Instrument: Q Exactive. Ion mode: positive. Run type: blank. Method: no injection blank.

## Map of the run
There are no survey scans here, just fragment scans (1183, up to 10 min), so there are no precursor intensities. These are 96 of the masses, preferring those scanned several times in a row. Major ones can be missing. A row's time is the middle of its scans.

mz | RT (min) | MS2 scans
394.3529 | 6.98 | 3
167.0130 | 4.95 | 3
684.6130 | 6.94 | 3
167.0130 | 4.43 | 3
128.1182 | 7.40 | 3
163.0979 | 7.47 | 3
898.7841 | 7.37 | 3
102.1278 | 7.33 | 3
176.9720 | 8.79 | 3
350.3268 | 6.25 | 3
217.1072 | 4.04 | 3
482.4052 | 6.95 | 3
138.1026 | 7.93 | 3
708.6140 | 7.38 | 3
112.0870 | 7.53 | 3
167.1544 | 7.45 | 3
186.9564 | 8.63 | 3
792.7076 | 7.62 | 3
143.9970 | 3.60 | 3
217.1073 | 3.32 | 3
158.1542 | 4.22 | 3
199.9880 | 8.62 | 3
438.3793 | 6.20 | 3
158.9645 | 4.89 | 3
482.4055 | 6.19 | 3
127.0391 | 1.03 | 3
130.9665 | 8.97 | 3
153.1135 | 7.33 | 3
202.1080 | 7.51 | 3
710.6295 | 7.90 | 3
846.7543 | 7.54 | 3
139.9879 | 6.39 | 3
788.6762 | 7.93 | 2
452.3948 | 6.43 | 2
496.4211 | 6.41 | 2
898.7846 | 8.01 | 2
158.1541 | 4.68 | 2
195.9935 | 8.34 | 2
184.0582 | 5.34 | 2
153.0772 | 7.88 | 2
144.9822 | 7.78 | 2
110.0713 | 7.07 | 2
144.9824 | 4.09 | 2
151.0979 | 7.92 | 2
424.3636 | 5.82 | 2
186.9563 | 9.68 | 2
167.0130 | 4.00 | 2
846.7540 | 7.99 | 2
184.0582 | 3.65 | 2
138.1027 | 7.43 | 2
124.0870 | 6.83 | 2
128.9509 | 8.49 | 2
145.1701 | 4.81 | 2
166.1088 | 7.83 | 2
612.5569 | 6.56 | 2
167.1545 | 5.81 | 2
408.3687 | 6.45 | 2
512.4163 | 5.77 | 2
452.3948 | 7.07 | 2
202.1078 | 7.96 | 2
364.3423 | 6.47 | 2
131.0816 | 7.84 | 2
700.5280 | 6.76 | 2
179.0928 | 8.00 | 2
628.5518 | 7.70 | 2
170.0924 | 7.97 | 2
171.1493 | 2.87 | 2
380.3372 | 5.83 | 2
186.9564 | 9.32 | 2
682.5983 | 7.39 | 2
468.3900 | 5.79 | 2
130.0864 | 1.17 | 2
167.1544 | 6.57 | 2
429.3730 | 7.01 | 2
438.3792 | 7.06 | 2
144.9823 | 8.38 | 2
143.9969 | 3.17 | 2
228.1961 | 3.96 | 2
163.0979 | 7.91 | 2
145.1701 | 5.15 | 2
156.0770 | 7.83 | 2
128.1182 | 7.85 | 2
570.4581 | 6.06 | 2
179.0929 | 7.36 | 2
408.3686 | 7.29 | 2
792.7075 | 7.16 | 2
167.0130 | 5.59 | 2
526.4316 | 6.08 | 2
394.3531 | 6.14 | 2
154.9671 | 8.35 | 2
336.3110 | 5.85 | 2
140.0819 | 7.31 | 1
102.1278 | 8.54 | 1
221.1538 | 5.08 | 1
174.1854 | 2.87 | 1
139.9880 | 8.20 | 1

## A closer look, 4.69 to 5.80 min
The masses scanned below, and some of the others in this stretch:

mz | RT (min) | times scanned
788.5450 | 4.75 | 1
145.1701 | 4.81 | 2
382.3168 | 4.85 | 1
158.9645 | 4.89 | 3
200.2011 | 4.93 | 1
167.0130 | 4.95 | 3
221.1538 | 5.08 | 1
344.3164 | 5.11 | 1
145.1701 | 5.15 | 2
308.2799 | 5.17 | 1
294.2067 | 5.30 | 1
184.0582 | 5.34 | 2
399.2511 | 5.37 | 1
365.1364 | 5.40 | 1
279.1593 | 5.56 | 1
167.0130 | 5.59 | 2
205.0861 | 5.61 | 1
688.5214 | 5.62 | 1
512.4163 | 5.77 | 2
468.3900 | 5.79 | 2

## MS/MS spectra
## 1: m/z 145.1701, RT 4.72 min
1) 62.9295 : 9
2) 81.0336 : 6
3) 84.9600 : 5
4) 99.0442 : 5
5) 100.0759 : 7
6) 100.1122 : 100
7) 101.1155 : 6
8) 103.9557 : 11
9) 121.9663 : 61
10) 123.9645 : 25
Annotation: Ion C8H21N2+, likely [M+H]+ of C8H20N2; structure open. Likely class: Organonitrogen compounds.
Annotated peaks: m/z 100.1122 C6H14N+ (C2H7N lost)
Ranked candidates for C8H20N2 [M+H]+: N,N'-diethylbutane-1,4-diamine, CCNCCCCNCC 32%; not listed 68%

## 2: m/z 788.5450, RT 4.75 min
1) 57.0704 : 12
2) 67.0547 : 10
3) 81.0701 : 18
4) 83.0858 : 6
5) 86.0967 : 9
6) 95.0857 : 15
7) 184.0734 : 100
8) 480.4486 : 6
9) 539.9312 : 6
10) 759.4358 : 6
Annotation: Ion C42H79NO10P+, likely [M+H]+ of C42H78NO10P; structure open. Likely class: Glycerophospholipids.
Annotated peaks: m/z 57.0704 C4H9+; m/z 67.0547 C5H7+; m/z 81.0701 C6H9+; m/z 83.0858 C6H11+; m/z 86.0967 C5H12N+; m/z 95.0857 C7H11+; m/z 184.0734 C5H15NO4P+

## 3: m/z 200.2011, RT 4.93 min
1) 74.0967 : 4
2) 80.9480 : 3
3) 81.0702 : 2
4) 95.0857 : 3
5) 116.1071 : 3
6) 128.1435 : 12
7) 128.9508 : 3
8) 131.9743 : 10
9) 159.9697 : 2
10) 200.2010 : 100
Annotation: The ion is C12H26NO+.
Annotated peaks: m/z 74.0967 C4H12N+ (C8H14O lost); m/z 81.0702 C6H9+; m/z 95.0857 C7H11+; m/z 116.1071 C6H14NO+ (C6H12 lost); m/z 128.1435 C8H18N+ (C4H8O lost); m/z 200.2010 C12H26NO+ precursor

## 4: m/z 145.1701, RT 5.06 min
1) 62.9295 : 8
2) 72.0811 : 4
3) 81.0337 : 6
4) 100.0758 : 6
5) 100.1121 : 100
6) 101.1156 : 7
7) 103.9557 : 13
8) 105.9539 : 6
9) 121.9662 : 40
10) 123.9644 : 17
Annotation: Ion C8H21N2+, likely [M+H]+ of C8H20N2; structure open. Likely class: Organonitrogen compounds.
Annotated peaks: m/z 72.0811 C4H10N+ (C4H11N lost); m/z 100.1121 C6H14N+ (C2H7N lost)
Ranked candidates for C8H20N2 [M+H]+: N,N'-diethylbutane-1,4-diamine, CCNCCCCNCC 32%; not listed 68%

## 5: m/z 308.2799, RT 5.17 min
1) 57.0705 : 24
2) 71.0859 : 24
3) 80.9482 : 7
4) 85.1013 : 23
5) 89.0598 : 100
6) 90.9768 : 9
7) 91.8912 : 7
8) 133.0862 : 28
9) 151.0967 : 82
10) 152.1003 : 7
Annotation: Ion C16H38NO4+, likely [M+NH4]+ of C16H34O4; structure open. Likely class: Organooxygen compounds.
Annotated peaks: m/z 57.0705 C4H9+; m/z 71.0859 C5H11+; m/z 85.1013 C6H13+; m/z 151.0967 C6H15O4+ (C10H23N lost)
Ranked candidates for C16H34O4 [M+NH4]+: 2-[2-(2-decoxyethoxy)ethoxy]ethanol, CCCCCCCCCCOCCOCCOCCO 49%; 2-[2-[2-(8-methylnonoxy)ethoxy]ethoxy]ethanol, CC(C)CCCCCCCOCCOCCOCCO 14%; 2-[2-[2-(3-methylnonoxy)ethoxy]ethoxy]ethanol, CCCCCCC(C)CCOCCOCCOCCO 6%; 2-[2-[2-(7-methylnonoxy)ethoxy]ethoxy]ethanol, CCC(C)CCCCCCOCCOCCOCCO 4%; not listed 27%

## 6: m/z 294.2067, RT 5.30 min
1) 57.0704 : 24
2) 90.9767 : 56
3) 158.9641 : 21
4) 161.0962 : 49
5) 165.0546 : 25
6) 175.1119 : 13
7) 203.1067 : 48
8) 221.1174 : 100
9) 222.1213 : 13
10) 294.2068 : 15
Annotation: The ion is C17H28NO3+.
Annotated peaks: m/z 57.0704 C4H9+; m/z 161.0962 C11H13O+ (C6H15NO2 lost); m/z 165.0546 C9H9O3+ (C8H19N lost); m/z 175.1119 C12H15O+ (C5H13NO2 lost); m/z 221.1174 C13H17O3+ (C4H11N lost); m/z 294.2068 C17H28NO3+ precursor

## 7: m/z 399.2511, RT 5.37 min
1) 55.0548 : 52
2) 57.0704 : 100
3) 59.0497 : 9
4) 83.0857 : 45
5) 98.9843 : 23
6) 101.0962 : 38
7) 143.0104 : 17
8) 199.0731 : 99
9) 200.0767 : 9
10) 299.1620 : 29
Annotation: C18H39O7P, seen as [M+H]+; assigned to Tri(butoxyethyl)phosphate, CCCCOCCOP(=O)(OCCOCCCC)OCCOCCCC. Likely class: Organic phosphoric acids and derivatives.
Annotated peaks: m/z 55.0548 C4H7+; m/z 57.0704 C4H9+; m/z 59.0497 C3H7O+; m/z 83.0857 C6H11+; m/z 98.9843 H4O4P+; m/z 101.0962 C6H13O+; m/z 143.0104 C2H8O5P+; m/z 199.0731 C6H16O5P+; m/z 299.1620 C12H28O6P+ (C6H12O lost)
Ranked candidates for C18H39O7P [M+H]+: Tri(butoxyethyl)phosphate, CCCCOCCOP(=O)(OCCOCCCC)OCCOCCCC 96%; not listed 4%

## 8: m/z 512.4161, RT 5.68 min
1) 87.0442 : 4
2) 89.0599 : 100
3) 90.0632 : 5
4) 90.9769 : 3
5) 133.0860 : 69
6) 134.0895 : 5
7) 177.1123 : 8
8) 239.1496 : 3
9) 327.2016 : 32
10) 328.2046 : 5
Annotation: Ion C26H58NO8+, likely [M+NH4]+ of C26H54O8; structure open. Likely class: Organooxygen compounds.
Annotated peaks: m/z 87.0442 C4H7O2+; m/z 89.0599 C4H9O2+; m/z 133.0860 C6H13O3+; m/z 177.1123 C8H17O4+; m/z 327.2016 C14H31O8+ (C12H27N lost)

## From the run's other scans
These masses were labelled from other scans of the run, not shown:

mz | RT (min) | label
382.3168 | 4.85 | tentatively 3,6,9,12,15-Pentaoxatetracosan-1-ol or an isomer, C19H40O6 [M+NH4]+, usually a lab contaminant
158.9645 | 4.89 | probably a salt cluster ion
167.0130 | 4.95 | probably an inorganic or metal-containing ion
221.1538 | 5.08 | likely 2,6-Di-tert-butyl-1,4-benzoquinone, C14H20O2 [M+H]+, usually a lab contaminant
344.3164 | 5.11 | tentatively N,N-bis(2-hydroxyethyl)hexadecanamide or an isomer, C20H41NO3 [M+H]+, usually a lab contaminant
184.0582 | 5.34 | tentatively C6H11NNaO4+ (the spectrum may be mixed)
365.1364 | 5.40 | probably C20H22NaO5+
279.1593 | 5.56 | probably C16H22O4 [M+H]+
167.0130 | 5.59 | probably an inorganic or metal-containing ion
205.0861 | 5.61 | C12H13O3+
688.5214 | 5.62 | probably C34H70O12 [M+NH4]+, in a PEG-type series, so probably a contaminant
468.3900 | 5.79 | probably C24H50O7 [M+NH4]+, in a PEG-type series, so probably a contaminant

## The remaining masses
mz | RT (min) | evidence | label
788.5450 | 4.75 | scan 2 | probably C42H78NO10P [M+H]+
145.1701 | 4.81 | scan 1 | probably C8H20N2 [M+H]+
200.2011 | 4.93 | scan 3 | C12H26NO+
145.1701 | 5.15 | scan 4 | probably C8H20N2 [M+H]+
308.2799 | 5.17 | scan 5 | probably C16H34O4 [M+NH4]+
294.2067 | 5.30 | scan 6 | C17H28NO3+
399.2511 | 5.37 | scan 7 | Tri(butoxyethyl)phosphate, C18H39O7P [M+H]+, usually a lab contaminant
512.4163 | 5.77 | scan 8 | probably C26H54O8 [M+NH4]+, in a PEG-type series, so probably a contaminant